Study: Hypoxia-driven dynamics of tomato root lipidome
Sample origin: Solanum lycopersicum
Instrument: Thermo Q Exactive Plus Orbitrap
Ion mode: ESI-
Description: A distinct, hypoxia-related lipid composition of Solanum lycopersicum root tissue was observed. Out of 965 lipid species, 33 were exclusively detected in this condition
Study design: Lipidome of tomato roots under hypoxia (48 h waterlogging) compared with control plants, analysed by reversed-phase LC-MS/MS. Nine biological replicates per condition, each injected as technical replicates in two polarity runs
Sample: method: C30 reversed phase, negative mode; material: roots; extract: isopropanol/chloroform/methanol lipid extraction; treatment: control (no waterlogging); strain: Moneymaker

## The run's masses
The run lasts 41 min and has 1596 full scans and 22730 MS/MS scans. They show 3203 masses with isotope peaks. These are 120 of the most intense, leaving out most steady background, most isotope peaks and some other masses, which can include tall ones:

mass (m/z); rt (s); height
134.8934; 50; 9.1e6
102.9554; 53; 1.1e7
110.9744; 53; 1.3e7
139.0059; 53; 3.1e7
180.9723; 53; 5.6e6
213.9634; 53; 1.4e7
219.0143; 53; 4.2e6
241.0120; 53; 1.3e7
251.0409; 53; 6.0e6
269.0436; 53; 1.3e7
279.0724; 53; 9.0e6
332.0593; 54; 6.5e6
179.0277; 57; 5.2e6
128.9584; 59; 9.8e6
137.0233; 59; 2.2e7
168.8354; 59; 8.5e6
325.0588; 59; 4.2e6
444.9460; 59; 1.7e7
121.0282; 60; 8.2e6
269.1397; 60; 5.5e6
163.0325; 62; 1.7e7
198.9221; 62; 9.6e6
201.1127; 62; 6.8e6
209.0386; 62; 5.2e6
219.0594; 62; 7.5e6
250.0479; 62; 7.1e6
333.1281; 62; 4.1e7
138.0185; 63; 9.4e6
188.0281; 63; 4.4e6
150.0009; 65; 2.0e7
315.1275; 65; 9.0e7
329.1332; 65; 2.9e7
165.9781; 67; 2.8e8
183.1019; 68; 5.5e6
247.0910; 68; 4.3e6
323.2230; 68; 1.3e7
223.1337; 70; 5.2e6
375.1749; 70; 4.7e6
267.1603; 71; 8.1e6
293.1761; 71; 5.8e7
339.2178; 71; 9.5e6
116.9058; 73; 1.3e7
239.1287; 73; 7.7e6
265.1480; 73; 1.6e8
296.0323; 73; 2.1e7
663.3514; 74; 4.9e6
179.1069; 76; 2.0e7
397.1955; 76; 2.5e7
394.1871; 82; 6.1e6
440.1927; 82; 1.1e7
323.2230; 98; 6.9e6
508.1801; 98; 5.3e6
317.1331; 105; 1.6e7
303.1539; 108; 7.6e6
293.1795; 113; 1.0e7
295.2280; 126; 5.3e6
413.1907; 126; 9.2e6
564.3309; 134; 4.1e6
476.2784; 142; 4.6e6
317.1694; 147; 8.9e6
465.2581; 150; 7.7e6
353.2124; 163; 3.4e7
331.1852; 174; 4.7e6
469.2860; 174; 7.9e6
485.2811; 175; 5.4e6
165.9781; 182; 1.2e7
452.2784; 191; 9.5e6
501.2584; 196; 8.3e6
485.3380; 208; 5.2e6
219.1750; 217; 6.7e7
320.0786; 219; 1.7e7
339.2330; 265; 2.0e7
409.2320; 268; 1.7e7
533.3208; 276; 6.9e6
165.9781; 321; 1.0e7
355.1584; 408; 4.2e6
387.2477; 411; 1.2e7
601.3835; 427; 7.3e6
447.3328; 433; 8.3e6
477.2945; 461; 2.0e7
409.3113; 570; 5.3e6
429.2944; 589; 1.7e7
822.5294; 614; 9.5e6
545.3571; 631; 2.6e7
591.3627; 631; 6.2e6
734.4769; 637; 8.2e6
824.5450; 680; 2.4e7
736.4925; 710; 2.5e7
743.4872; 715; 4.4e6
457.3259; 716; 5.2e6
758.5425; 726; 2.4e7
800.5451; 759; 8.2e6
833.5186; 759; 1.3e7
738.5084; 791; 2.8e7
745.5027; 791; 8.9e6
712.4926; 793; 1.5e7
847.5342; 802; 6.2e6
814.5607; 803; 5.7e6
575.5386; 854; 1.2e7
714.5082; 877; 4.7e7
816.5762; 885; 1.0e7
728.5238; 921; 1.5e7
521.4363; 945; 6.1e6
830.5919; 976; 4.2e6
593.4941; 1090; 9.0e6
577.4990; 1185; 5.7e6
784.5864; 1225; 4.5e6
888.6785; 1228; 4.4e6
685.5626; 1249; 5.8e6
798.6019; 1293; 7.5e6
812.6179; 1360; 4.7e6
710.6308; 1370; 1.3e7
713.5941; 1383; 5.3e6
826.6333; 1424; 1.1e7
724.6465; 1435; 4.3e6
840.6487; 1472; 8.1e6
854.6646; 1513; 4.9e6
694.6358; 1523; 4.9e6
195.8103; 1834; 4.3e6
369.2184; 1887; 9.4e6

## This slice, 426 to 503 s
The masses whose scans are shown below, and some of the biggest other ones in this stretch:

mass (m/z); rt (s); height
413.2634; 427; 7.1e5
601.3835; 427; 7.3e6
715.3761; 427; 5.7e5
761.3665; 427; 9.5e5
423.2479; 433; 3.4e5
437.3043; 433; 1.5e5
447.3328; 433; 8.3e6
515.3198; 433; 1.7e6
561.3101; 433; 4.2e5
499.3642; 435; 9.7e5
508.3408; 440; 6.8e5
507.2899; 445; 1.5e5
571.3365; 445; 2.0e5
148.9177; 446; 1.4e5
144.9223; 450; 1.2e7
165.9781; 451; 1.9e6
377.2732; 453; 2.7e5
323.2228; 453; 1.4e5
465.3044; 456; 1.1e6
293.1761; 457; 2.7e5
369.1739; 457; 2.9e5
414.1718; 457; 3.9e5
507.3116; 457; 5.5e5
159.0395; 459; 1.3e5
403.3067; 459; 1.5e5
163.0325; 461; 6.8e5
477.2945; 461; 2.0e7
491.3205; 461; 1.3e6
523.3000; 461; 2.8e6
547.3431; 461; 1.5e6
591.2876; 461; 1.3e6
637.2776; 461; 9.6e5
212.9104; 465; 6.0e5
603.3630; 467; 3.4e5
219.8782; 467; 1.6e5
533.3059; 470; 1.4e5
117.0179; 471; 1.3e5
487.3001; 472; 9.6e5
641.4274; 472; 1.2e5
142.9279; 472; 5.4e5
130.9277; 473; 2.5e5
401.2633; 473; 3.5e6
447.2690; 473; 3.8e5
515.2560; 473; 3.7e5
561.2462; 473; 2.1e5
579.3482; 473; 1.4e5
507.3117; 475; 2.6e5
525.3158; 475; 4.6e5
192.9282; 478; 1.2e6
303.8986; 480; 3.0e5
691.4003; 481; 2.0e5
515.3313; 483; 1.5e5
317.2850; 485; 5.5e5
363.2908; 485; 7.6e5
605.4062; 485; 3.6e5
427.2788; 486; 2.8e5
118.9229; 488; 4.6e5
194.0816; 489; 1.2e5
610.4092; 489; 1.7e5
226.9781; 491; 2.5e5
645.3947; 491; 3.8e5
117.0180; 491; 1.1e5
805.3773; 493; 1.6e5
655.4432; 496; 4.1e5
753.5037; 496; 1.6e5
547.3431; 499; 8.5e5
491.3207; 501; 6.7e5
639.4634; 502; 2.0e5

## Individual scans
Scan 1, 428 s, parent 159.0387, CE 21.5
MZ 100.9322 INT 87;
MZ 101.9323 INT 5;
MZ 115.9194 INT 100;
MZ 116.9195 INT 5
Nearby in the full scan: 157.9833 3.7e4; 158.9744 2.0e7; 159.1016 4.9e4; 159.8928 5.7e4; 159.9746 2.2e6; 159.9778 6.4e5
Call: Reads as inorganic or metal-containing ion. The spectrum may be mixed.

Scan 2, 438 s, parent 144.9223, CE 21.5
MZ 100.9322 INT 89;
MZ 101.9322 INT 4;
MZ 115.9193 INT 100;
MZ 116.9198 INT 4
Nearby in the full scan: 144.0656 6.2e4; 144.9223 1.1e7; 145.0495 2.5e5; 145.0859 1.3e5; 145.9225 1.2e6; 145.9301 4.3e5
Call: Reads as inorganic or metal-containing ion.

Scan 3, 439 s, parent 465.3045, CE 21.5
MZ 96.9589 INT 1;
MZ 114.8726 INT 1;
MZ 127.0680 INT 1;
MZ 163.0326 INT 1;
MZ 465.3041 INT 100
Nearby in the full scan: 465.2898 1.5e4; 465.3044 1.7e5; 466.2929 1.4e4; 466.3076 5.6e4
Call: Ion formula probably C27H45O4S-.

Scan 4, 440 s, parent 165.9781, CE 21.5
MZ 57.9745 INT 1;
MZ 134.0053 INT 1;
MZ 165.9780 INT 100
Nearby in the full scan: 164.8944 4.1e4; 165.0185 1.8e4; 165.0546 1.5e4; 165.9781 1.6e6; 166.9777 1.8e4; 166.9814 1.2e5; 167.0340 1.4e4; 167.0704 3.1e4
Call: Reads as inorganic or metal-containing ion. This scan alone may not settle the call.

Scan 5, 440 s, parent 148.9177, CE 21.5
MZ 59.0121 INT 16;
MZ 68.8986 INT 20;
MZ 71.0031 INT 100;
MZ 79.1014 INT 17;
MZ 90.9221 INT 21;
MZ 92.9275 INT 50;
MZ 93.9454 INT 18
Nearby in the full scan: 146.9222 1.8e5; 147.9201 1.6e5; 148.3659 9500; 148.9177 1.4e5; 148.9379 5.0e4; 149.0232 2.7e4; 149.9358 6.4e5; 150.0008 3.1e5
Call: Reads as inorganic or metal-containing ion. This scan alone may not settle the call.

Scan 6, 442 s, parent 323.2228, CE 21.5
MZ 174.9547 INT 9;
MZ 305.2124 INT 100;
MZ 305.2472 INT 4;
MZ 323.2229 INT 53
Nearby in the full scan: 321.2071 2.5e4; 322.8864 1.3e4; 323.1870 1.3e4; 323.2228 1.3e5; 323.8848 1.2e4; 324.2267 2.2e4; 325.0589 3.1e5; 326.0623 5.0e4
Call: Composition C19H31O4-; not identified further.
Annotated peaks: 323.2229: C19H31O4- precursor; 305.2124: C19H29O3- (H2O lost)

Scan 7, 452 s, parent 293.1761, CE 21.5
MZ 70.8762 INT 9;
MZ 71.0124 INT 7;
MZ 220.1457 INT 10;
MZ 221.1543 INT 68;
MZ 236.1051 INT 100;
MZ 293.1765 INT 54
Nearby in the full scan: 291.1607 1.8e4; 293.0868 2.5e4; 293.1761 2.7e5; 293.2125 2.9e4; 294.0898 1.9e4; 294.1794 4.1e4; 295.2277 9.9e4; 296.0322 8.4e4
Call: C17H25O4-; most likely C17H26O4 as [M-H]-. No structure assigned.
Annotated peaks: 293.1765: C17H25O4- precursor; 236.1051: C13H16O4-•; 221.1543: C14H21O2- (C3H4O2 lost)
Chance of each structure for C17H26O4 [M-H]-: CC(C)(C)C1=CC(O)(CCC(=O)O)C=C(C(C)(C)C)C1=O: 0.37; CCOC(=O)C1=CC(O)(C(C)(C)C)C(=O)C(C(C)(C)C)=C1: 0.04; (3,5-ditert-butyl-4-hydroxyphenyl) 3-hydroxypropanoate, CC(C)(C)c1cc(OC(=O)CCO)cc(C(C)(C)C)c1O: 0.04; none of these: 0.55

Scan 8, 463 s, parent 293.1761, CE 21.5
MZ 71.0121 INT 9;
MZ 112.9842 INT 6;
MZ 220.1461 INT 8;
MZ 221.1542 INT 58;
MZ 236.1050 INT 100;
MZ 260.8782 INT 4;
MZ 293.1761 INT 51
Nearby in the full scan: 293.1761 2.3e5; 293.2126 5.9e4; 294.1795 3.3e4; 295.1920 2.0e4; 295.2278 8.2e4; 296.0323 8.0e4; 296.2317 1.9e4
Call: C17H25O4-; most likely C17H26O4 as [M-H]-. No structure assigned.
Annotated peaks: 293.1761: C17H25O4- precursor; 236.1050: C13H16O4-•; 221.1542: C14H21O2- (C3H4O2 lost)
Chance of each structure for C17H26O4 [M-H]-: CC(C)(C)C1=CC(O)(CCC(=O)O)C=C(C(C)(C)C)C1=O: 0.37; CCOC(=O)C1=CC(O)(C(C)(C)C)C(=O)C(C(C)(C)C)=C1: 0.04; (3,5-ditert-butyl-4-hydroxyphenyl) 3-hydroxypropanoate, CC(C)(C)c1cc(OC(=O)CCO)cc(C(C)(C)C)c1O: 0.04; none of these: 0.55

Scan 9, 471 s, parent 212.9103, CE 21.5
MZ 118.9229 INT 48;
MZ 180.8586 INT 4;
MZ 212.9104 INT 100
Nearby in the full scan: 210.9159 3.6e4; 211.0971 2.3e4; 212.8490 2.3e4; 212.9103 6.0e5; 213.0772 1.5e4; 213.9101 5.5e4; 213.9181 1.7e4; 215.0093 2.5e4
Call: Reads as inorganic or metal-containing ion.

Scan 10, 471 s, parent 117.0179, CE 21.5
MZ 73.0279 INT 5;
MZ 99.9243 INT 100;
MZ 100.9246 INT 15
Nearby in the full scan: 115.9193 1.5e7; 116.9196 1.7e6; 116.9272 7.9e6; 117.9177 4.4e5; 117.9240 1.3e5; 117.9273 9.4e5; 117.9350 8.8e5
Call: Reads as inorganic or metal-containing ion. The spectrum may be mixed.

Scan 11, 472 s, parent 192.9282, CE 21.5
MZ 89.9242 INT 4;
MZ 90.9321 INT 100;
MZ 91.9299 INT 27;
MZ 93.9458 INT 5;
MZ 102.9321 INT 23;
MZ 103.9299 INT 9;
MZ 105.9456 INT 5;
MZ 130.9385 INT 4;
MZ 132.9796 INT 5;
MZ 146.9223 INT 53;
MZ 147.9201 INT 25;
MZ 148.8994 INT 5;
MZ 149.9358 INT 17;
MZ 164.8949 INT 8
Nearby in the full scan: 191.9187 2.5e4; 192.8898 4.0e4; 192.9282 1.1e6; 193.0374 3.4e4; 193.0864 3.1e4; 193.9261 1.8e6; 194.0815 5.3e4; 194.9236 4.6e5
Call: Reads as inorganic or metal-containing ion.

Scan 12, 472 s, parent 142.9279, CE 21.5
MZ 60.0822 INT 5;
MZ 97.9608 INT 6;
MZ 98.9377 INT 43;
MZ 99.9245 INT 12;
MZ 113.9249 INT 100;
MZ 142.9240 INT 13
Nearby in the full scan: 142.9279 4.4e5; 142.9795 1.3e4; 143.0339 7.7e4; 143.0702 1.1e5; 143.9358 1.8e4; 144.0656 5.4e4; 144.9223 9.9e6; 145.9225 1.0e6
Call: Reads as inorganic or metal-containing ion.

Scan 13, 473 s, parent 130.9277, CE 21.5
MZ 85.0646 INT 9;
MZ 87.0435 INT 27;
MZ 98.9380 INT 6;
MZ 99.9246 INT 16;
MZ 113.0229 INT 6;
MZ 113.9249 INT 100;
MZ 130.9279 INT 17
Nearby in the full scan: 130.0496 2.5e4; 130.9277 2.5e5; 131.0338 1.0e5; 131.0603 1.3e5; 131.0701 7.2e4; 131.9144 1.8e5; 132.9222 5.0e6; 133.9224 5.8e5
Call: Reads as inorganic or metal-containing ion. The spectrum may be mixed.

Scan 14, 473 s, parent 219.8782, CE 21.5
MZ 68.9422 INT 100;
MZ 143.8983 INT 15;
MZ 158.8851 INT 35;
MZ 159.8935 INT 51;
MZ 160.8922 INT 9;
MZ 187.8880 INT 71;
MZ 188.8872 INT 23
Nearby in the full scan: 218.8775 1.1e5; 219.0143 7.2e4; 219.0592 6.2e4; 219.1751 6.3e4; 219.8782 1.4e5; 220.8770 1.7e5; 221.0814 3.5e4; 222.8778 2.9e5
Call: Reads as inorganic or metal-containing ion.

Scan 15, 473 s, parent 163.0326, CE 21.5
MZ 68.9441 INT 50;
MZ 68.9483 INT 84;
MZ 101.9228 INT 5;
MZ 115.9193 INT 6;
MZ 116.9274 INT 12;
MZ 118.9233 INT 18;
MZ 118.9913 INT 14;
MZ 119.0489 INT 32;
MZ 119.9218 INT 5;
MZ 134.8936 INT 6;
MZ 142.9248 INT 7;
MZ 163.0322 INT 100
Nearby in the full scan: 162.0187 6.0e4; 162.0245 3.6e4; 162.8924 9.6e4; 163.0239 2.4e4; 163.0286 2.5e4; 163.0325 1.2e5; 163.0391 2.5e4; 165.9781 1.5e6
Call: Reads as inorganic or metal-containing ion. The spectrum may be mixed.

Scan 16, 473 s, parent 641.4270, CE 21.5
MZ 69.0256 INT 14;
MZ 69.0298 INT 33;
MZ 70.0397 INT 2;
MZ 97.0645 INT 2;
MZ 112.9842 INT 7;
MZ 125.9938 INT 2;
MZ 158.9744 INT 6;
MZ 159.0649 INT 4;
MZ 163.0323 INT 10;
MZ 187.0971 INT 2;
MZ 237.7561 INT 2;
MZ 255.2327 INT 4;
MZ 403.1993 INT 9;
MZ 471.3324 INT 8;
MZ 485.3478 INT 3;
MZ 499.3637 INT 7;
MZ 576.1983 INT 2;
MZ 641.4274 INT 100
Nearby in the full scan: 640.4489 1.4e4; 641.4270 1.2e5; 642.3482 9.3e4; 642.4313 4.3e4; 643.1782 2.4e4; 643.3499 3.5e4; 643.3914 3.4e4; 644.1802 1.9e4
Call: Ion formula probably C35H61O10-. This scan alone may not settle the call.

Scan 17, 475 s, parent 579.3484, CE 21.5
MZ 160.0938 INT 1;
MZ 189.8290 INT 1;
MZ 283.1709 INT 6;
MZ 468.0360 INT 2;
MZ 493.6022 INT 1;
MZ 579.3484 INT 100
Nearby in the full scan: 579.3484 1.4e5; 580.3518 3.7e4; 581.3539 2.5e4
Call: Ranked ion formulas (unconfirmed): C39H47O4- 0.12.

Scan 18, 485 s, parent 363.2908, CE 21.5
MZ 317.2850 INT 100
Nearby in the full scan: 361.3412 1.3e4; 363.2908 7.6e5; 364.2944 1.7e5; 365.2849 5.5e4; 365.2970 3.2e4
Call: Composition C23H39O3-; not identified further.
Annotated peaks: 317.2850: C22H37O- (CH2O2 lost)

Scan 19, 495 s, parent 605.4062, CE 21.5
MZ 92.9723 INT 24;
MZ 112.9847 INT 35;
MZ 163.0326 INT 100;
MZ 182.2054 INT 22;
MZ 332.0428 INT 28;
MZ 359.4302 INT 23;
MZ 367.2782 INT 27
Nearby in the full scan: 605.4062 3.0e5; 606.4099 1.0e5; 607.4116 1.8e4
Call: Ion formula probably C35H57O8-. This scan alone may not settle the call. Much of the strong signal is not assigned to this ion.

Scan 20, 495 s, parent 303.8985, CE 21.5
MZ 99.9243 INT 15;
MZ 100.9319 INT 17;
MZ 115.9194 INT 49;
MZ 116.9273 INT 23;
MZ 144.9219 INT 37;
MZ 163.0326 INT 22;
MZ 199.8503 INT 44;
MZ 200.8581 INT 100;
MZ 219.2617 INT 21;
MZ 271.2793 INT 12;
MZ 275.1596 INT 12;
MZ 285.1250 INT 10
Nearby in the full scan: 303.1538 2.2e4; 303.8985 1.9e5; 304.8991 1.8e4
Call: Reads as inorganic or metal-containing ion.

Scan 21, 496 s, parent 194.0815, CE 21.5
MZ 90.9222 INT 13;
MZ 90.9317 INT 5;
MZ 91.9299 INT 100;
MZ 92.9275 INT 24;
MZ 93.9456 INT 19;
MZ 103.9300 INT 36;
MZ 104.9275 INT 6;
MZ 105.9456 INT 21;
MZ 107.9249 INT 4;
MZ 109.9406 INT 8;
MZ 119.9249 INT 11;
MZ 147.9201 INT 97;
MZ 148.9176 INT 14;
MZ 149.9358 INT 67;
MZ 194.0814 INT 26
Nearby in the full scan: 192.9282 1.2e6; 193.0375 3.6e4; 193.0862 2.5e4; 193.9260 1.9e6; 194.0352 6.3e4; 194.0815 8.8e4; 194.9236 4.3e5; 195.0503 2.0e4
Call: Reads as inorganic or metal-containing ion. The spectrum may be mixed.

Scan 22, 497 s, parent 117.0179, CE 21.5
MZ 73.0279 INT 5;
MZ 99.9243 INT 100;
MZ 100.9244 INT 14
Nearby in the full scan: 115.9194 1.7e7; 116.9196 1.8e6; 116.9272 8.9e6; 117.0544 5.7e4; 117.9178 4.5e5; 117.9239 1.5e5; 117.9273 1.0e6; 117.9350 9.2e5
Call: Reads as inorganic or metal-containing ion. The spectrum may be mixed.

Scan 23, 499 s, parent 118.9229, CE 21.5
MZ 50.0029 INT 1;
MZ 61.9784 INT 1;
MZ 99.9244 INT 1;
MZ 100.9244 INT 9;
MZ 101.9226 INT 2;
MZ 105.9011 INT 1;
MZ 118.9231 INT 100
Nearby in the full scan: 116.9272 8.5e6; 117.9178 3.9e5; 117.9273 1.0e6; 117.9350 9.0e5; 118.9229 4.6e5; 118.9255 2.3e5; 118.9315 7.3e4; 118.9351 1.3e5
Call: Reads as inorganic or metal-containing ion. The spectrum may be mixed.

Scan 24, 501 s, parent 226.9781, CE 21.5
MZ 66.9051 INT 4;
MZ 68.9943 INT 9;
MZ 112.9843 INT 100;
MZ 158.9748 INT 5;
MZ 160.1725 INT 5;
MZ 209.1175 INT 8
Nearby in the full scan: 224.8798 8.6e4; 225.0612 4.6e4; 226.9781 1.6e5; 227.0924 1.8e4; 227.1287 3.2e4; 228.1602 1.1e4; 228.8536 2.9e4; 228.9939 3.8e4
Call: Reads as inorganic or metal-containing ion. This scan alone may not settle the call.

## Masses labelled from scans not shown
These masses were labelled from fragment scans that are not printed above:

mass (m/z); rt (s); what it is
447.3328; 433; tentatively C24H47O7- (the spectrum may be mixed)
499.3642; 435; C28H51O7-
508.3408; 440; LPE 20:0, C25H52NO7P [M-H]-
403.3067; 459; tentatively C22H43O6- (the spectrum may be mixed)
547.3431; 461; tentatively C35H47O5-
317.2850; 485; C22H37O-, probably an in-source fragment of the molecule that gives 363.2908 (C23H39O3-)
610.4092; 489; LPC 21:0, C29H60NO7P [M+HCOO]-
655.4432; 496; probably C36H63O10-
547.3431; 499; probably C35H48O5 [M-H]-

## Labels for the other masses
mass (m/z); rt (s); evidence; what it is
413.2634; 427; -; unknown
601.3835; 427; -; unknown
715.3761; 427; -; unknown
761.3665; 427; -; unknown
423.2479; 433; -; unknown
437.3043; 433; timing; probably [M+Cl]- of the molecule that gives 447.3328 (tentatively C23H46O5)
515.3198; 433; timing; probably [M+HCOO+HCOONa]- of the molecule that gives 447.3328 (tentatively C23H46O5)
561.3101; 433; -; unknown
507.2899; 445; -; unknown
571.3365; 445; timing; probably [M+NO3]- of the molecule that gives 508.3408 (LPE 20:0)
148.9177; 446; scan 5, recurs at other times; probably an inorganic or metal-containing ion (perhaps background, or a peak's tail)
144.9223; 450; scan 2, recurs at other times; probably an inorganic or metal-containing ion (perhaps background, or a peak's tail)
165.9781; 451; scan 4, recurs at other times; probably an inorganic or metal-containing ion (perhaps background, or a peak's tail)
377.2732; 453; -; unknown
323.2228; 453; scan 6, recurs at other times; C19H31O4- (perhaps background, or a peak's tail)
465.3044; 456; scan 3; tentatively C27H45O4S-
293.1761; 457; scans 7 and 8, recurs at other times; probably C17H26O4 [M-H]- (perhaps background, or a peak's tail)
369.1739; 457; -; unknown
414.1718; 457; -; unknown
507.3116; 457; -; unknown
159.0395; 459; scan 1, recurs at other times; probably an inorganic or metal-containing ion (perhaps background, or a peak's tail)
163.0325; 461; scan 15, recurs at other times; probably an inorganic or metal-containing ion (perhaps background, or a peak's tail)
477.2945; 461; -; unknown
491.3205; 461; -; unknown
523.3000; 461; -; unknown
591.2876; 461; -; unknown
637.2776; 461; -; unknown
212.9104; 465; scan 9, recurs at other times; probably an inorganic or metal-containing ion (perhaps background, or a peak's tail)
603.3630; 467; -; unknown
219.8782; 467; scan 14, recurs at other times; probably an inorganic or metal-containing ion (perhaps background, or a peak's tail)
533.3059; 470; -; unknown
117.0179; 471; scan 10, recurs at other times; probably an inorganic or metal-containing ion (perhaps background, or a peak's tail)
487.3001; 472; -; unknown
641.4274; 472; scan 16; tentatively C35H61O10-
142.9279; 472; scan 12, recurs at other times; probably an inorganic or metal-containing ion (perhaps background, or a peak's tail)
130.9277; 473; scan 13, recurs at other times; probably an inorganic or metal-containing ion (perhaps background, or a peak's tail)
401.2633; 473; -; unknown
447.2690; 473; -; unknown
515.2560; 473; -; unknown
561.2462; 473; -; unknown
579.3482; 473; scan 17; unknown
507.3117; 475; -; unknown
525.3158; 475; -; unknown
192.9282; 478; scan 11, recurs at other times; probably an inorganic or metal-containing ion (perhaps background, or a peak's tail)
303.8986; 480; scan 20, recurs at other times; probably an inorganic or metal-containing ion (perhaps background, or a peak's tail)
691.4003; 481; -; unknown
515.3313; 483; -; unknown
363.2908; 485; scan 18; C23H39O3-
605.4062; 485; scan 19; tentatively C35H57O8- (the spectrum may be mixed)
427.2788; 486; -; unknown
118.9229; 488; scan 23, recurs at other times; probably an inorganic or metal-containing ion (perhaps background, or a peak's tail)
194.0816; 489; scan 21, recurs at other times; probably an inorganic or metal-containing ion (perhaps background, or a peak's tail)
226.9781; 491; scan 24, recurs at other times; probably an inorganic or metal-containing ion (perhaps background, or a peak's tail)
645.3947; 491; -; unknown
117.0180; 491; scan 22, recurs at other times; probably an inorganic or metal-containing ion (perhaps background, or a peak's tail)
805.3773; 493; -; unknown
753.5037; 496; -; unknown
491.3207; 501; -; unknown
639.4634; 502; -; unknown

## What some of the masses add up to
- At 433 s, 3 masses probably come from one molecule, C23H46O5: 447.3328 [M+HCOO]-, 437.3043 [M+Cl]- and 515.3198 [M+HCOO+HCOONa]-.
- At 440 s, 2 masses probably come from one molecule, LPE 20:0 (C25H52NO7P): 508.3408 [M-H]- and 571.3365 [M+NO3]-.